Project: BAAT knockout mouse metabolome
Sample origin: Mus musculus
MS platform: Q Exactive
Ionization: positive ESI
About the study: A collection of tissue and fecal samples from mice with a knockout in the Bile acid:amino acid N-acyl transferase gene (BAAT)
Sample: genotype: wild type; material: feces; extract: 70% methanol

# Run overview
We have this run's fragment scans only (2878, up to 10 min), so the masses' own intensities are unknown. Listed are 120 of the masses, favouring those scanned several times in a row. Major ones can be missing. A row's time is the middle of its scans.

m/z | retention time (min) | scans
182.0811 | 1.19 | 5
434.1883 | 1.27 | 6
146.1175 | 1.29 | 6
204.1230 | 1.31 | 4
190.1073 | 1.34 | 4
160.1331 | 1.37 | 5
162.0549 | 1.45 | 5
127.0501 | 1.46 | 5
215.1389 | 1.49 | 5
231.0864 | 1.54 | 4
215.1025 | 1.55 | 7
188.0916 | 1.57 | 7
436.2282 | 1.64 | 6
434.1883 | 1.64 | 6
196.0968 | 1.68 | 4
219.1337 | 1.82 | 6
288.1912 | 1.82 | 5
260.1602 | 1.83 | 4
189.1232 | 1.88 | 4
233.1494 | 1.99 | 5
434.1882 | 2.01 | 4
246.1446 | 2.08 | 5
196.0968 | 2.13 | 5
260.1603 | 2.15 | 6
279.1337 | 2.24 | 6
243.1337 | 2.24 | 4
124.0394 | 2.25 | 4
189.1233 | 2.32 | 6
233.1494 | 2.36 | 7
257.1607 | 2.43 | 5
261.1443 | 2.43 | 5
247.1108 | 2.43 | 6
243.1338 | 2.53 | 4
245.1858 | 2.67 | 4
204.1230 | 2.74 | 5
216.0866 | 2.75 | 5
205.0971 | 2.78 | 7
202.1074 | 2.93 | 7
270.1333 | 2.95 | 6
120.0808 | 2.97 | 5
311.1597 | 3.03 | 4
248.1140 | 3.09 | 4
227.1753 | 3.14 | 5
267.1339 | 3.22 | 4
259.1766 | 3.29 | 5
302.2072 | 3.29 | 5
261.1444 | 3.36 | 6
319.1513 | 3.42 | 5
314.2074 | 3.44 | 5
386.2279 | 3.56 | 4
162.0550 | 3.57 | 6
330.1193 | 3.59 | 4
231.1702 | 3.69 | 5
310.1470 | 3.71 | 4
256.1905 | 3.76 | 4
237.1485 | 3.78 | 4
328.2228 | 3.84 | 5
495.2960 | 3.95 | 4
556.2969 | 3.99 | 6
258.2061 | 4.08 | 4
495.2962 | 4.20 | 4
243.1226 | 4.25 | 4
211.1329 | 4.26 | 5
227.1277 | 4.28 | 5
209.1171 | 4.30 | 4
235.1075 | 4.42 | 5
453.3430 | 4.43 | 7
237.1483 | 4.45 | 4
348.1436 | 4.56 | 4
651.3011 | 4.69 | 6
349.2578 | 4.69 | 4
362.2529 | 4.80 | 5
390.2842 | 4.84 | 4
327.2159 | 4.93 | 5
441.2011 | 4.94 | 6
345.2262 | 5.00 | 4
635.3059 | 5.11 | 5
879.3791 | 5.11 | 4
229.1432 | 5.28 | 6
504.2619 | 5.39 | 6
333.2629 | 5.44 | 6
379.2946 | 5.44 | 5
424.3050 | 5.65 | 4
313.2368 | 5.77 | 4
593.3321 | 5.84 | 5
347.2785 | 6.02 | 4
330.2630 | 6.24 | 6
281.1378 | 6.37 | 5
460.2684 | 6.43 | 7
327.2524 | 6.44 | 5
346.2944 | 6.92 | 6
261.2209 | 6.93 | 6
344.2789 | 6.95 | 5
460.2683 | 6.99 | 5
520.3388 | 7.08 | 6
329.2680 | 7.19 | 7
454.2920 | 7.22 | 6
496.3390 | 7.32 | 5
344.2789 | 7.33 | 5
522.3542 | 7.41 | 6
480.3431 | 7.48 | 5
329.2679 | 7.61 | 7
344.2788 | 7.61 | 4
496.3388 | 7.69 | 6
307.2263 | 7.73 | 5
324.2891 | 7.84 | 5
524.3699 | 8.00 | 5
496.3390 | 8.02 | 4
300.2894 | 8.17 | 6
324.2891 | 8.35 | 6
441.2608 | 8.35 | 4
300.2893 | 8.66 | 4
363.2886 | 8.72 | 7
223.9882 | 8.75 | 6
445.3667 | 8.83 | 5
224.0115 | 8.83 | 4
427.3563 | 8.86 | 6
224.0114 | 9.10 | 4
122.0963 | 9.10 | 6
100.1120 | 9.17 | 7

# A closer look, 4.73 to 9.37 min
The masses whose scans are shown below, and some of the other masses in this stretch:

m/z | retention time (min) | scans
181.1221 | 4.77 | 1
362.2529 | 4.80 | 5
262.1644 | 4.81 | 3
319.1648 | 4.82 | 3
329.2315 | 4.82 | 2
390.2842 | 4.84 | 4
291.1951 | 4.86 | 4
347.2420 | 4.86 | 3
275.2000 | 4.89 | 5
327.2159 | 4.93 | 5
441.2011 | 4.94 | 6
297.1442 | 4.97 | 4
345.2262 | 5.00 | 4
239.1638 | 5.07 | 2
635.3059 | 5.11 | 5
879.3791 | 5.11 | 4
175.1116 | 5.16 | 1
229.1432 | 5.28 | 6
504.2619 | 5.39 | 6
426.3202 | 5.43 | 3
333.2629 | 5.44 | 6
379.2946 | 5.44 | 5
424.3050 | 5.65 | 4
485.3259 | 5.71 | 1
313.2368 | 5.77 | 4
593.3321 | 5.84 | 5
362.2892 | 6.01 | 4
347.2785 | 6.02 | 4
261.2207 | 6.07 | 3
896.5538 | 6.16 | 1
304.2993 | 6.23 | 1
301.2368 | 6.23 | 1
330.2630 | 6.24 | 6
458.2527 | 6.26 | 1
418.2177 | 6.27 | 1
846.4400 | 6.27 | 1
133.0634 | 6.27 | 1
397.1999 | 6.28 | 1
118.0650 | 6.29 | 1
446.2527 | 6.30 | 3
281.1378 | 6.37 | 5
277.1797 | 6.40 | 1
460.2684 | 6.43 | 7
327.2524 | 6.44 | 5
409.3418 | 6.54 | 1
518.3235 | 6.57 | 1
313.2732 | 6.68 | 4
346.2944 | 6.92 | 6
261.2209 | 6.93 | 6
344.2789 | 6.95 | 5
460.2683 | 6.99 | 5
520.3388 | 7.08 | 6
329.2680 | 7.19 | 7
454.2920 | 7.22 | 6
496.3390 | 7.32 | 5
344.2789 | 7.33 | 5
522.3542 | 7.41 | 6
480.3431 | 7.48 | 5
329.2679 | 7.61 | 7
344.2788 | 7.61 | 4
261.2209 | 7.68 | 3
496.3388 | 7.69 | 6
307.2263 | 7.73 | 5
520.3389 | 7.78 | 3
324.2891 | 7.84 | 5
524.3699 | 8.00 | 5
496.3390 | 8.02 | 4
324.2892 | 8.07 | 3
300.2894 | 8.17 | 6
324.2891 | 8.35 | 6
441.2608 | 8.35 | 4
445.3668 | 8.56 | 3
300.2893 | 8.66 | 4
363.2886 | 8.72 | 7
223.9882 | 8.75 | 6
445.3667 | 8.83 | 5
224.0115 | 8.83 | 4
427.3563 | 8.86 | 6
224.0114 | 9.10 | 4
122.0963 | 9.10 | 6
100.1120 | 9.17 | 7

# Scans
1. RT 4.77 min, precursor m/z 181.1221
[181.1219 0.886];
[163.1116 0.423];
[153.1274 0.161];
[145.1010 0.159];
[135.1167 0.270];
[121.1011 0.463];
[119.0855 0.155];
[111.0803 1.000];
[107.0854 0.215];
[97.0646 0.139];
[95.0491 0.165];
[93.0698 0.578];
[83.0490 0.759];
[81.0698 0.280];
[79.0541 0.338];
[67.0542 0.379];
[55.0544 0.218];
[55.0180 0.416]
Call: The ion is C11H17O2+.
Peak formulas, by exact mass:
m/z 55.0180 C3H3O+
m/z 55.0544 C4H7+
m/z 67.0542 C5H7+
m/z 79.0541 C6H7+
m/z 81.0698 C6H9+
m/z 83.0490 C5H7O+ (C6H10O lost)
m/z 93.0698 C7H9+ (C4H8O2 lost)
m/z 95.0491 C6H7O+ (C5H10O lost)
m/z 97.0646 C6H9O+ (C5H8O lost)
m/z 107.0854 C8H11+ (C3H6O2 lost)
m/z 111.0803 C7H11O+ (C4H6O lost)
m/z 119.0855 C9H11+ (C2H6O2 lost)
m/z 121.1011 C9H13+ (C2H4O2 lost)
m/z 135.1167 C10H15+ (CH2O2 lost)
m/z 145.1010 C11H13+ (2 H2O lost)
m/z 153.1274 C10H17O+ (CO lost)
m/z 163.1116 C11H15O+ (H2O lost)
m/z 181.1219 precursor

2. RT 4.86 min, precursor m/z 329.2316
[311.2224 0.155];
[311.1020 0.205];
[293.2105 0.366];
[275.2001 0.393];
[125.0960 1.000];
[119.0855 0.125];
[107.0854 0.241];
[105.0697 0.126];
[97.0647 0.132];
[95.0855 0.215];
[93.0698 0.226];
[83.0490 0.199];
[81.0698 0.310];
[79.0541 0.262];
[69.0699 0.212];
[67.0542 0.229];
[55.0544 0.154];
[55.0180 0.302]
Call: The ion is C18H33O5+.
Peak formulas, by exact mass:
m/z 55.0180 C3H3O+
m/z 55.0544 C4H7+
m/z 67.0542 C5H7+
m/z 69.0699 C5H9+
m/z 79.0541 C6H7+
m/z 81.0698 C6H9+
m/z 83.0490 C5H7O+
m/z 93.0698 C7H9+
m/z 95.0855 C7H11+
m/z 97.0647 C6H9O+
m/z 105.0697 C8H9+
m/z 107.0854 C8H11+
m/z 119.0855 C9H11+
m/z 125.0960 C8H13O+
m/z 275.2001 C18H27O2+ (3 H2O lost)
m/z 293.2105 C18H29O3+ (2 H2O lost)
m/z 311.2224 C18H31O4+ (H2O lost)

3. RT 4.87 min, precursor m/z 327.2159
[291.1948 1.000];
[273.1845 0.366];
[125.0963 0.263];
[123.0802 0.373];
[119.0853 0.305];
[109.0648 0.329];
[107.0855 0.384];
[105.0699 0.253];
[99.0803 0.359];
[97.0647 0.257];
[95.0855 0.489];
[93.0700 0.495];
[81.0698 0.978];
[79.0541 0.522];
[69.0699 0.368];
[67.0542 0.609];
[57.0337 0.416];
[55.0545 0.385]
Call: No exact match. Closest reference: FA 18:2;O3 ([M+H-H2O]+ 311.2217), shifted by +15.9949 (+O). That gives C18H31O5+. Probably an extra oxygen (hydroxylated or oxidized form); the site is not known. The formula is firmer than the structure.
Peak formulas, by exact mass:
m/z 55.0545 C4H7+
m/z 67.0542 C5H7+
m/z 69.0699 C5H9+
m/z 79.0541 C6H7+
m/z 81.0698 C6H9+
m/z 93.0700 C7H9+
m/z 95.0855 C7H11+
m/z 97.0647 C6H9O+
m/z 99.0803 C6H11O+
m/z 105.0699 C8H9+
m/z 107.0855 C8H11+
m/z 109.0648 C7H9O+
m/z 119.0853 C9H11+
m/z 123.0802 C8H11O+
m/z 125.0963 C8H13O+
m/z 273.1845 C18H25O2+ (3 H2O lost)
m/z 291.1948 C18H27O3+ (2 H2O lost)

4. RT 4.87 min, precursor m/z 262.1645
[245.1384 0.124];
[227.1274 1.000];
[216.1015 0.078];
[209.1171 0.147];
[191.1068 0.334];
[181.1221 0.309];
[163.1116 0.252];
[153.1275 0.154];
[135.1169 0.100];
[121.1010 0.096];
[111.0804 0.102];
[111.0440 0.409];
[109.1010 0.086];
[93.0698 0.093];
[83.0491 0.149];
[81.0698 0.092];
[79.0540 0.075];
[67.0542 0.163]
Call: Likely formula C12H20O5 ([M+NH4]+, ion C12H24NO5+).
Peak formulas, by exact mass:
m/z 67.0542 C5H7+
m/z 79.0540 C6H7+
m/z 81.0698 C6H9+
m/z 83.0491 C5H7O+
m/z 93.0698 C7H9+
m/z 109.1010 C8H13+
m/z 111.0440 C6H7O2+
m/z 111.0804 C7H11O+
m/z 121.1010 C9H13+
m/z 135.1169 C10H15+
m/z 153.1275 C10H17O+
m/z 163.1116 C11H15O+
m/z 181.1221 C11H17O2+
m/z 191.1068 C12H15O2+
m/z 209.1171 C12H17O3+ (2 H2O + NH3 lost)
m/z 227.1274 C12H19O4+ (H2O + NH3 lost)
m/z 245.1384 C12H21O5+ (NH3 lost)

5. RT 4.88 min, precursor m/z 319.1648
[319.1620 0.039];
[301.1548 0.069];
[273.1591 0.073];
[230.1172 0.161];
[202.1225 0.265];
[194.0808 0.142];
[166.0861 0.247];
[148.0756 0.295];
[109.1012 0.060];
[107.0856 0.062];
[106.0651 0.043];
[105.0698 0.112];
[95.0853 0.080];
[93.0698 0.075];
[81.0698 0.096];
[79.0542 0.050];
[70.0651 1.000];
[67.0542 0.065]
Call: Likely formula C17H22N2O4 ([M+H]+, ion C17H23N2O4+). Likely class: Carboxylic acids and derivatives.
Peak formulas, by exact mass:
m/z 67.0542 C5H7+
m/z 70.0651 C4H8N+
m/z 79.0542 C6H7+
m/z 81.0698 C6H9+
m/z 93.0698 C7H9+
m/z 95.0853 C7H11+
m/z 105.0698 C8H9+
m/z 106.0651 C7H8N+
m/z 107.0856 C8H11+
m/z 109.1012 C8H13+
m/z 148.0756 C9H10NO+
m/z 166.0861 C9H12NO2+
m/z 194.0808 C10H12NO3+
m/z 202.1225 C13H16NO+
m/z 230.1172 C14H16NO2+ (C3H7NO2 lost)
m/z 273.1591 C16H21N2O2+ (CH2O2 lost)
m/z 301.1548 C17H21N2O3+ (H2O lost)
m/z 319.1620 precursor

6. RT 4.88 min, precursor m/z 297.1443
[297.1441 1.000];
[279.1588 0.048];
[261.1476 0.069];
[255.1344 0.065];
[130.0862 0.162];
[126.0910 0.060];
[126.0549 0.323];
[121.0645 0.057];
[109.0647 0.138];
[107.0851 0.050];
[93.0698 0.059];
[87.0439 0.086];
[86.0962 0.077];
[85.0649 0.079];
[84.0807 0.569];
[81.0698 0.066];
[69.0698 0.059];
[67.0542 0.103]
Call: Likely formula C14H20N2O5 ([M+H]+, ion C14H21N2O5+). Likely class: Carboxylic acids and derivatives.
Candidates for C14H20N2O5 [M+H]+, with the chance of each:
CC(=O)NC(CCCCn1ccc(=O)c(O)c1C)C(=O)O (in silico): 7%
CC(=O)NC(CCCCn1cc(O)c(=O)cc1C)C(=O)O (in silico): 6%
none of these: 87%
Peak formulas, by exact mass:
m/z 67.0542 C5H7+
m/z 69.0698 C5H9+
m/z 81.0698 C6H9+
m/z 84.0807 C5H10N+
m/z 85.0649 C5H9O+
m/z 86.0962 C5H12N+
m/z 87.0439 C4H7O2+
m/z 93.0698 C7H9+
m/z 107.0851 C8H11+
m/z 109.0647 C7H9O+
m/z 121.0645 C8H9O+
m/z 126.0549 C6H8NO2+
m/z 126.0910 C7H12NO+
m/z 130.0862 C6H12NO2+
m/z 255.1344 C12H19N2O4+ (C2H2O lost)
m/z 297.1441 precursor

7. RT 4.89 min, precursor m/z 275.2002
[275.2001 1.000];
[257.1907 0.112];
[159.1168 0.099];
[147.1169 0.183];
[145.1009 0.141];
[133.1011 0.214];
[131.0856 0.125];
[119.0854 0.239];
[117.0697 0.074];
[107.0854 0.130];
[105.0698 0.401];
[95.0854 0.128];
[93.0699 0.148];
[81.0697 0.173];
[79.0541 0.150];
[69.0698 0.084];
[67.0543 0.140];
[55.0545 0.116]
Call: The ion is C18H27O2+. Likely class: Fatty Acyls.
Peak formulas, by exact mass:
m/z 55.0545 C4H7+
m/z 67.0543 C5H7+
m/z 69.0698 C5H9+
m/z 79.0541 C6H7+
m/z 81.0697 C6H9+
m/z 93.0699 C7H9+
m/z 95.0854 C7H11+
m/z 105.0698 C8H9+
m/z 107.0854 C8H11+
m/z 117.0697 C9H9+
m/z 119.0854 C9H11+
m/z 131.0856 C10H11+
m/z 133.1011 C10H13+
m/z 145.1009 C11H13+
m/z 147.1169 C11H15+
m/z 159.1168 C12H15+
m/z 257.1907 C18H25O+ (H2O lost)
m/z 275.2001 precursor

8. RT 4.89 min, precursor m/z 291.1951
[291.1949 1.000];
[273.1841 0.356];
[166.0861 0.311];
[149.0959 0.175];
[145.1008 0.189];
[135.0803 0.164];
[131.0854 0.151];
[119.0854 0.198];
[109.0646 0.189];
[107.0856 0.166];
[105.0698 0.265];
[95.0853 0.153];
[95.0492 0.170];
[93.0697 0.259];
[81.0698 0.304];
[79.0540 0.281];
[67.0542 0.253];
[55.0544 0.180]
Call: The ion is C18H27O3+. Possibly formed in the source.
Peak formulas, by exact mass:
m/z 55.0544 C4H7+
m/z 67.0542 C5H7+
m/z 79.0540 C6H7+
m/z 81.0698 C6H9+
m/z 93.0697 C7H9+
m/z 95.0492 C6H7O+
m/z 95.0853 C7H11+
m/z 105.0698 C8H9+
m/z 107.0856 C8H11+
m/z 109.0646 C7H9O+
m/z 119.0854 C9H11+
m/z 131.0854 C10H11+
m/z 135.0803 C9H11O+
m/z 145.1008 C11H13+
m/z 149.0959 C10H13O+
m/z 273.1841 C18H25O2+ (H2O lost)
m/z 291.1949 precursor

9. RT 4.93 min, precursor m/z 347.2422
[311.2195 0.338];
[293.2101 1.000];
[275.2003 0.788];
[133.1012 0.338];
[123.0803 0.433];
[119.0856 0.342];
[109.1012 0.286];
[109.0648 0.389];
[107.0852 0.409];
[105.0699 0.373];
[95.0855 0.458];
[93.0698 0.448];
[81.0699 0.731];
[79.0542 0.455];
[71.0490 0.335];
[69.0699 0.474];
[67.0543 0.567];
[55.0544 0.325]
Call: A weak lead: FA 18:1;O4, C18H34O6, [M+H]+.
Peak formulas, by exact mass:
m/z 55.0544 C4H7+
m/z 67.0543 C5H7+
m/z 69.0699 C5H9+
m/z 71.0490 C4H7O+
m/z 79.0542 C6H7+
m/z 81.0699 C6H9+
m/z 93.0698 C7H9+
m/z 95.0855 C7H11+
m/z 105.0699 C8H9+
m/z 107.0852 C8H11+
m/z 109.0648 C7H9O+
m/z 109.1012 C8H13+
m/z 119.0856 C9H11+
m/z 123.0803 C8H11O+
m/z 133.1012 C10H13+
m/z 275.2003 C18H27O2+
m/z 293.2101 C18H29O3+ (3 H2O lost)

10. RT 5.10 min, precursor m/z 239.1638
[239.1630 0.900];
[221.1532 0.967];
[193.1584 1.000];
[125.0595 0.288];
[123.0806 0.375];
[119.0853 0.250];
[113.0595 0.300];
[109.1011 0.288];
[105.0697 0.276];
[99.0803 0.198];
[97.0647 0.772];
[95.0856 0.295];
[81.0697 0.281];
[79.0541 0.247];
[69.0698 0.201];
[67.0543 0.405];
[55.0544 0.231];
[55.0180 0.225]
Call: The ion is C14H23O3+.
Candidates for C14H22O3 [M+H]+, with the chance of each:
3,4-Dimethyl-5-pentyl-2-furanpropanoic acid, CCCCCc1oc(CCC(=O)O)c(C)c1C: 7%
none of these: 93%
Peak formulas, by exact mass:
m/z 55.0180 C3H3O+
m/z 55.0544 C4H7+
m/z 67.0543 C5H7+
m/z 69.0698 C5H9+
m/z 79.0541 C6H7+
m/z 81.0697 C6H9+
m/z 95.0856 C7H11+
m/z 97.0647 C6H9O+
m/z 99.0803 C6H11O+
m/z 105.0697 C8H9+
m/z 109.1011 C8H13+
m/z 113.0595 C6H9O2+
m/z 119.0853 C9H11+
m/z 123.0806 C8H11O+
m/z 125.0595 C7H9O2+
m/z 193.1584 C13H21O+ (CH2O2 lost)
m/z 221.1532 C14H21O2+ (H2O lost)
m/z 239.1630 precursor

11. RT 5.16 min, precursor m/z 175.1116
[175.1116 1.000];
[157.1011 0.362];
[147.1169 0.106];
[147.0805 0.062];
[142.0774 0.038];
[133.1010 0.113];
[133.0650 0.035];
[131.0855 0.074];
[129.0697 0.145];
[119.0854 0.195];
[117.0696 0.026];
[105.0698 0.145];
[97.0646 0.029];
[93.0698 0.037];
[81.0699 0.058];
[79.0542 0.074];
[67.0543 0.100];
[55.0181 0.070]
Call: The ion is C12H15O+. Possibly formed in the source.
Peak formulas, by exact mass:
m/z 55.0181 C3H3O+
m/z 67.0543 C5H7+
m/z 79.0542 C6H7+ (C6H8O lost)
m/z 81.0699 C6H9+ (C6H6O lost)
m/z 93.0698 C7H9+ (C5H6O lost)
m/z 97.0646 C6H9O+ (C6H6 lost)
m/z 105.0698 C8H9+ (C4H6O lost)
m/z 117.0696 C9H9+ (C3H6O lost)
m/z 119.0854 C9H11+ (C3H4O lost)
m/z 129.0697 C10H9+ (C2H6O lost)
m/z 131.0855 C10H11+ (C2H4O lost)
m/z 133.0650 C9H9O+ (C3H6 lost)
m/z 133.1010 C10H13+ (C2H2O lost)
m/z 142.0774 C11H10+•
m/z 147.0805 C10H11O+ (C2H4 lost)
m/z 147.1169 C11H15+ (CO lost)
m/z 157.1011 C12H13+ (H2O lost)
m/z 175.1116 precursor

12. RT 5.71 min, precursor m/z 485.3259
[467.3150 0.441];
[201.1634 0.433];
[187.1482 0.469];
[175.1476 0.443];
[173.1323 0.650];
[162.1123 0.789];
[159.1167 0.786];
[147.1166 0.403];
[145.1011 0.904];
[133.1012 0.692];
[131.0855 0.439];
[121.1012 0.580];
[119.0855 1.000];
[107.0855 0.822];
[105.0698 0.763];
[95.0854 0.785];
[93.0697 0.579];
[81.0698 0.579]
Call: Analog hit: Asiatic Acid | CC1CCC2(C(=O)O)CCC3(C)C(=CCC4C5(C)CC(O)C(O)C(C)(CO)C5CCC43C)C2C1C | [M+H-H2O]+ | delta +13.9793 | +O -H2. That gives C30H45O5+. Most simply CH2 oxidized to a carbonyl, position undetermined. The formula is firmer than the structure.
Peak formulas, by exact mass:
m/z 81.0698 C6H9+
m/z 93.0697 C7H9+
m/z 95.0854 C7H11+
m/z 105.0698 C8H9+
m/z 107.0855 C8H11+
m/z 119.0855 C9H11+
m/z 121.1012 C9H13+
m/z 131.0855 C10H11+
m/z 133.1012 C10H13+
m/z 145.1011 C11H13+
m/z 147.1166 C11H15+
m/z 159.1167 C12H15+
m/z 173.1323 C13H17+
m/z 175.1476 C13H19+
m/z 187.1482 C14H19+
m/z 201.1634 C15H21+
m/z 467.3150 C30H43O4+ (H2O lost)

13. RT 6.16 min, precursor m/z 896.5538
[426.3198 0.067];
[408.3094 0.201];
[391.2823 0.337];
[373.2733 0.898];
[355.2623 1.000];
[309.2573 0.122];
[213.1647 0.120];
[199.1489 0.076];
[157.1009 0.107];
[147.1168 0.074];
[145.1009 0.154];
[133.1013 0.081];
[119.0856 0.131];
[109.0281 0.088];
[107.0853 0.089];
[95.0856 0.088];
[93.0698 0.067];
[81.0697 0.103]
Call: Low-mass fragments fit 157.1009 C12H13+, 147.1168 C11H15+, 145.1009 C11H13+, 133.1013 C10H13+, 119.0856 C9H11+, 109.0281 C6H5O2+, 107.0853 C8H11+, 95.0856 C7H11+, 93.0698 C7H9+, 81.0697 C6H9+.

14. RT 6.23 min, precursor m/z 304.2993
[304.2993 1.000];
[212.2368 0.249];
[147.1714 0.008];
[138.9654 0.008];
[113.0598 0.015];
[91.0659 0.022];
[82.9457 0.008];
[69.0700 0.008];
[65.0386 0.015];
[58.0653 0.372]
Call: The ion is C21H38N+. Likely class: Benzene and substituted derivatives.
Peak formulas, by exact mass:
m/z 58.0653 C3H8N+
m/z 65.0386 C5H5+
m/z 212.2368 C14H30N+ (C7H8 lost)
m/z 304.2993 precursor

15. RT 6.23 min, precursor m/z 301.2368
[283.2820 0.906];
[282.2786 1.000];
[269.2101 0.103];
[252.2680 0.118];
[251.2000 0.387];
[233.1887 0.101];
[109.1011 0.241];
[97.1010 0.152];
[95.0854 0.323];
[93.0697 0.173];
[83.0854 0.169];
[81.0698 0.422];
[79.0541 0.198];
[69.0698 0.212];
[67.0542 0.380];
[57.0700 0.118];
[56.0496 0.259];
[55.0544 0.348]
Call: Likely formula C17H32O4 ([M+H]+, ion C17H33O4+).
Peak formulas, by exact mass:
m/z 55.0544 C4H7+
m/z 57.0700 C4H9+
m/z 67.0542 C5H7+
m/z 69.0698 C5H9+
m/z 79.0541 C6H7+
m/z 81.0698 C6H9+
m/z 83.0854 C6H11+
m/z 93.0697 C7H9+
m/z 95.0854 C7H11+
m/z 97.1010 C7H13+
m/z 109.1011 C8H13+
m/z 251.2000 C16H27O2+
m/z 269.2101 C16H29O3+ (CH4O lost)

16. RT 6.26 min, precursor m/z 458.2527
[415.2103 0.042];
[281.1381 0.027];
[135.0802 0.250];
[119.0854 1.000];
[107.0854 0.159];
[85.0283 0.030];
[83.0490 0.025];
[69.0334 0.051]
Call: Ranked ion formulas (unconfirmed): C26H36NO6+, score 0.88. Assuming C26H36NO6+: peaks explained: 415.2103 C24H31O6+, 135.0802 C9H11O+, 119.0854 C9H11+, 107.0854 C8H11+, 69.0334 C4H5O+.

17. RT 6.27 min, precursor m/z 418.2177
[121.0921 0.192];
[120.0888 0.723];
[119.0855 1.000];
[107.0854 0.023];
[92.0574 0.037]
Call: Ranked ion formulas (unconfirmed): C18H32N3O8+, score 0.53. Low-mass fragments fit 119.0855 C9H11+.

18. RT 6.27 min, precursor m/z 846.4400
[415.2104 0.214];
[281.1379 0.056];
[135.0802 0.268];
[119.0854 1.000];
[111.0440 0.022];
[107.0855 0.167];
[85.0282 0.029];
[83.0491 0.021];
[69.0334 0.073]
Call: Best ion formula, uncertain: C48H64NO12+. This ion alone may not settle the call.
Peak formulas, by exact mass:
m/z 69.0334 C4H5O+
m/z 107.0855 C8H11+
m/z 119.0854 C9H11+
m/z 135.0802 C9H11O+
m/z 281.1379 C15H21O5+
m/z 415.2104 C24H31O6+

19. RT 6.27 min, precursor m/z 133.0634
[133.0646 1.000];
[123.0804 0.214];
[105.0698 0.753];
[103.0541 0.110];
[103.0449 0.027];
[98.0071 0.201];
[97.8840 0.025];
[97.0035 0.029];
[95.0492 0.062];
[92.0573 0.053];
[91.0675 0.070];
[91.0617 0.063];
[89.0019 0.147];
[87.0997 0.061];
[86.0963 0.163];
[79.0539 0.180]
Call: Neutral losses: CH2O to 103.0541. Low-mass fragments fit 105.0698 C8H9+, 103.0541 C8H7+, 95.0492 C6H7O+, 86.0963 C5H12N+, 79.0539 C6H7+.

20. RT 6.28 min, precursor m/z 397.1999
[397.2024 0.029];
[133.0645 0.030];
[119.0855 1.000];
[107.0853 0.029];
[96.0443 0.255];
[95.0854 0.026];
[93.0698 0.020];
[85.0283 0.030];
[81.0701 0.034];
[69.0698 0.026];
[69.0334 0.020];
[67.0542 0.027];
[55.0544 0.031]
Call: Best ion formula, uncertain: C24H29O5+. This ion alone may not settle the call.
Peak formulas, by exact mass:
m/z 119.0855 C9H11+
m/z 397.2024 precursor

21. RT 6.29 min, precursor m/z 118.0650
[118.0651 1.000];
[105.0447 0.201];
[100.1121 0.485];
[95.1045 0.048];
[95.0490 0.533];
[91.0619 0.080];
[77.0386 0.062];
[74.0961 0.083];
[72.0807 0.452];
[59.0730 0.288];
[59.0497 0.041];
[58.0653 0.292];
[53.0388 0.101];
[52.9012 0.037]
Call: The ion is C8H8N+.

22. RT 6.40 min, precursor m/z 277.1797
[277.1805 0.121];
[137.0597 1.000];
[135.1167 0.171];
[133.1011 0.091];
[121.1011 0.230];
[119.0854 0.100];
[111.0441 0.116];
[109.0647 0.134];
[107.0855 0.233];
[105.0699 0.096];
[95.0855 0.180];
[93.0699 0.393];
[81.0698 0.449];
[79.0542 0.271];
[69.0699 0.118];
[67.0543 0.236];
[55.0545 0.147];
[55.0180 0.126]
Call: Level 3: related to the [M+H]+ ion of 4,4a-Dimethyl-6-prop-1-en-2-yl-1,3,4,5,6,7-hexahydronaphthalen-2-one, C=C(C)C1CC=C2CC(=O)CC(C)C2(C)C1, with +C2H2O2 (+58.0055 Da). That gives C17H24O3 ([M+H]+). The formula is firmer than the structure.
Peak formulas, by exact mass:
m/z 55.0180 C3H3O+
m/z 55.0545 C4H7+
m/z 67.0543 C5H7+
m/z 69.0699 C5H9+
m/z 79.0542 C6H7+
m/z 81.0698 C6H9+
m/z 93.0699 C7H9+
m/z 95.0855 C7H11+
m/z 105.0699 C8H9+
m/z 107.0855 C8H11+
m/z 109.0647 C7H9O+
m/z 111.0441 C6H7O2+
m/z 119.0854 C9H11+
m/z 121.1011 C9H13+
m/z 133.1011 C10H13+
m/z 135.1167 C10H15+
m/z 137.0597 C8H9O2+
m/z 277.1805 precursor

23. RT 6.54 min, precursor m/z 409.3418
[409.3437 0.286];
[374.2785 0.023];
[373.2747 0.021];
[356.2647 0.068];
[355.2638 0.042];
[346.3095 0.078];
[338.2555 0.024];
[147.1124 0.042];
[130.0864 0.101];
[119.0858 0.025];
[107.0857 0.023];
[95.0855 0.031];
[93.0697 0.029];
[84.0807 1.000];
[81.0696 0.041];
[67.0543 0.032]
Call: The ion is C24H45N2O3+. Likely class: Carboxylic acids and derivatives.
Peak formulas, by exact mass:
m/z 81.0696 C6H9+
m/z 84.0807 C5H10N+
m/z 130.0864 C6H12NO2+
m/z 147.1124 C6H15N2O2+
m/z 346.3095 C23H40NO+ (CH5NO2 lost)
m/z 409.3437 precursor

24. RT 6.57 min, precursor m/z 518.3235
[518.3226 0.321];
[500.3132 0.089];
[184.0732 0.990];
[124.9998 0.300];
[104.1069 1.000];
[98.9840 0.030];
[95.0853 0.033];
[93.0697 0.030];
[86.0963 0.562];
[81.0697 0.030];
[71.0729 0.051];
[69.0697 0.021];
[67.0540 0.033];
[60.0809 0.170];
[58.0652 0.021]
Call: lysophosphatidylcholine; LPC 18:3; C26H48NO7P; [M+H]+.
Peak formulas, by exact mass:
m/z 60.0809 C3H10N+
m/z 86.0963 C5H12N+
m/z 104.1069 C5H14NO+
m/z 124.9998 C2H6O4P+
m/z 184.0732 C5H15NO4P+
m/z 500.3132 C26H47NO6P+ (H2O lost)
m/z 518.3226 precursor

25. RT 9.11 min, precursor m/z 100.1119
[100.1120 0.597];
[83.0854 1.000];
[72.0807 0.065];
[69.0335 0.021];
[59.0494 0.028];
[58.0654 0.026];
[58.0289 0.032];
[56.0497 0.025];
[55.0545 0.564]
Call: The ion is C6H14N+. Likely class: Organonitrogen compounds.
Peak formulas, by exact mass:
m/z 55.0545 C4H7+ (C2H7N lost)
m/z 72.0807 C4H10N+ (C2H4 lost)
m/z 83.0854 C6H11+ (NH3 lost)
m/z 100.1120 precursor

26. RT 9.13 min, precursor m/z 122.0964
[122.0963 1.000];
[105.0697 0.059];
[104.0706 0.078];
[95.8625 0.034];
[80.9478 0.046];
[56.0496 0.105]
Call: Likely formula C8H11N ([M+H]+, ion C8H12N+).
Candidates for C8H11N [M+H]+, with the chance of each:
tricyclo[3.2.1.02,4]oct-6-en-3-amine, NC1C2C3C=CC(C3)C12: 22%
Phenethylamine, NCCc1ccccc1: 6%
cyclohepta-1,3,5-trien-1-ylmethanamine, NCC1=CC=CC=CC1: 5%
none of these: 67%
Peak formulas, by exact mass:
m/z 56.0496 C3H6N+ (C5H6 lost)
m/z 105.0697 C8H9+ (NH3 lost)
m/z 122.0963 precursor

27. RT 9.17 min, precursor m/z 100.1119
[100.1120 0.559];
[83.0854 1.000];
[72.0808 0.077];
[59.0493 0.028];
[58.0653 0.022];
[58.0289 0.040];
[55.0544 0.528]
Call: The ion is C6H14N+. Likely class: Organonitrogen compounds.
Peak formulas, by exact mass:
m/z 55.0544 C4H7+ (C2H7N lost)
m/z 72.0808 C4H10N+ (C2H4 lost)
m/z 83.0854 C6H11+ (NH3 lost)
m/z 100.1120 precursor

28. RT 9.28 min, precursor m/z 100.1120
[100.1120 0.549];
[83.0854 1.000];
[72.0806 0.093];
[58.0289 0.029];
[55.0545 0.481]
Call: The ion is C6H14N+. Likely class: Organonitrogen compounds.
Peak formulas, by exact mass:
m/z 55.0545 C4H7+ (C2H7N lost)
m/z 72.0806 C4H10N+ (C2H4 lost)
m/z 83.0854 C6H11+ (NH3 lost)
m/z 100.1120 precursor

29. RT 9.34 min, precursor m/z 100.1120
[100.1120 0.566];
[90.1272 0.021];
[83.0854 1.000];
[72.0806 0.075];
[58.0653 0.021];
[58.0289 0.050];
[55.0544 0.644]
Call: The ion is C6H14N+. Likely class: Organonitrogen compounds.
Peak formulas, by exact mass:
m/z 55.0544 C4H7+ (C2H7N lost)
m/z 72.0806 C4H10N+ (C2H4 lost)
m/z 83.0854 C6H11+ (NH3 lost)
m/z 100.1120 precursor

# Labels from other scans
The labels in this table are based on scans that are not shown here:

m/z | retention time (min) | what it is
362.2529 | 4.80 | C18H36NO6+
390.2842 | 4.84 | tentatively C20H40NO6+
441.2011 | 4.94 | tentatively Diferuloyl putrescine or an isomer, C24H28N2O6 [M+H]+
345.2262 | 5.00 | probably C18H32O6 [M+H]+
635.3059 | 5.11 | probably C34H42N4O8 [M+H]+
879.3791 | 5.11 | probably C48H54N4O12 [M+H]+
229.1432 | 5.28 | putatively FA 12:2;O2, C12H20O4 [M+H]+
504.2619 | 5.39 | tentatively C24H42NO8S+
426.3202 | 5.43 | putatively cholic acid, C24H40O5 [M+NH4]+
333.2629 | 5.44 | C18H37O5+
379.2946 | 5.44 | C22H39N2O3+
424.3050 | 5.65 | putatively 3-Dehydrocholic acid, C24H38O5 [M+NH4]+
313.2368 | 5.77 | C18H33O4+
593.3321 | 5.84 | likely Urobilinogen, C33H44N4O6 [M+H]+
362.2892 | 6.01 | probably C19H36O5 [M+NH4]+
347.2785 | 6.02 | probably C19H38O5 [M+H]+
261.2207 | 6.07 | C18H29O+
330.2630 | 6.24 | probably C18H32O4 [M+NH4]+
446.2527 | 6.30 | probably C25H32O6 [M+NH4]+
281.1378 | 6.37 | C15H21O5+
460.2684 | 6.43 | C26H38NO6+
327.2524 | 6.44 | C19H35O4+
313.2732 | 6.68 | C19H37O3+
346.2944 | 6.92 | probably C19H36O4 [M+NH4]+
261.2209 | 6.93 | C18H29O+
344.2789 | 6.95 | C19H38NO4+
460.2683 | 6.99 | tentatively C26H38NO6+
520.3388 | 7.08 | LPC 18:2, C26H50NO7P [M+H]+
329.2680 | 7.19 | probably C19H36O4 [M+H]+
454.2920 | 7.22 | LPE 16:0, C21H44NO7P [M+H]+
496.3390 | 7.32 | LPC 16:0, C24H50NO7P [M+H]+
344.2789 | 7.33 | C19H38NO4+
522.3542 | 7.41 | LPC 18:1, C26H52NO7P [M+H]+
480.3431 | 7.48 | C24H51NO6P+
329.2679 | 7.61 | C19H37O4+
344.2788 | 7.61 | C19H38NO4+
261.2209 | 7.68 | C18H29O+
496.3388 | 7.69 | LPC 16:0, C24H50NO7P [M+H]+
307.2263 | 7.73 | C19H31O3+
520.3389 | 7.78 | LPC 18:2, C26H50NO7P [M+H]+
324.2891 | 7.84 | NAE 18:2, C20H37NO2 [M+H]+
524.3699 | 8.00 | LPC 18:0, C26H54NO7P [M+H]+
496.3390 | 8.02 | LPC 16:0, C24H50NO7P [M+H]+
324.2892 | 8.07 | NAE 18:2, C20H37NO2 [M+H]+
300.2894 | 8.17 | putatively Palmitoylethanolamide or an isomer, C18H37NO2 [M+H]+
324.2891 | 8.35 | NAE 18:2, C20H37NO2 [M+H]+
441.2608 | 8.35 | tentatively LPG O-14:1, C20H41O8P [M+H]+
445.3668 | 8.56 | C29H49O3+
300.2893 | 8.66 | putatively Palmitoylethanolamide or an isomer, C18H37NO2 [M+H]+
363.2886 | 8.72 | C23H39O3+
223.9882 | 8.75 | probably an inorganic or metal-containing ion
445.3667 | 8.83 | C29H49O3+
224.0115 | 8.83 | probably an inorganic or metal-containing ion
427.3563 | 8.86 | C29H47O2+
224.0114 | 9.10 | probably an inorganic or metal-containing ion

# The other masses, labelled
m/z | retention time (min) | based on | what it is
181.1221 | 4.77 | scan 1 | C11H17O2+
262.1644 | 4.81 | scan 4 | probably C12H20O5 [M+NH4]+
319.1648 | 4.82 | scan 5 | probably C17H22N2O4 [M+H]+
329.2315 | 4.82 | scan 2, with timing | probably [M+H-H2O]+ of the molecule that gives 347.2420 (tentatively FA 18:1;O4)
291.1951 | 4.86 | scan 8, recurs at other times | C18H27O3+ (perhaps background, or a peak's tail)
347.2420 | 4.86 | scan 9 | tentatively FA 18:1;O4, C18H34O6 [M+H]+
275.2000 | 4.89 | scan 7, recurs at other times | C18H27O2+ (perhaps background, or a peak's tail)
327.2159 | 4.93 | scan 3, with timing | probably [M+H-H2O]+ of the molecule that gives 345.2262 (C18H32O6)
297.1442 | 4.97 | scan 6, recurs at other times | probably C14H20N2O5 [M+H]+ (perhaps background, or a peak's tail)
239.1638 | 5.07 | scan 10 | C14H23O3+
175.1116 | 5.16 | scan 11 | C12H15O+
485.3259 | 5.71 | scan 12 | C30H45O5+
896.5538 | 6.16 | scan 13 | no label
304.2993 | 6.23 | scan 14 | C21H38N+
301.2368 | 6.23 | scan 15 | probably C17H32O4 [M+H]+
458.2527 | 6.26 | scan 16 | no label
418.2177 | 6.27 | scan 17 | no label
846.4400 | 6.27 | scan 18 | tentatively C48H64NO12+
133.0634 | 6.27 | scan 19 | no label
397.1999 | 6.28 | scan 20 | tentatively C24H29O5+
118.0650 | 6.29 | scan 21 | probably C8H8N+
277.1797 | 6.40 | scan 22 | probably C17H24O3 [M+H]+
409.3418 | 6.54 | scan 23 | C24H45N2O3+
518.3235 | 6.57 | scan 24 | LPC 18:3, C26H48NO7P [M+H]+
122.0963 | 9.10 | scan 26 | probably C8H11N [M+H]+
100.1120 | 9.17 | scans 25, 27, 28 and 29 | C6H14N+

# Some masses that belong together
- At 4.86 min, 2 masses probably come from one molecule, tentatively FA 18:1;O4 (C18H34O6): 347.2420 [M+H]+ and 329.2315 [M+H-H2O]+.
- At 5.00 min, 2 masses probably come from one molecule, C18H32O6: 345.2262 [M+H]+ and 327.2159 [M+H-H2O]+.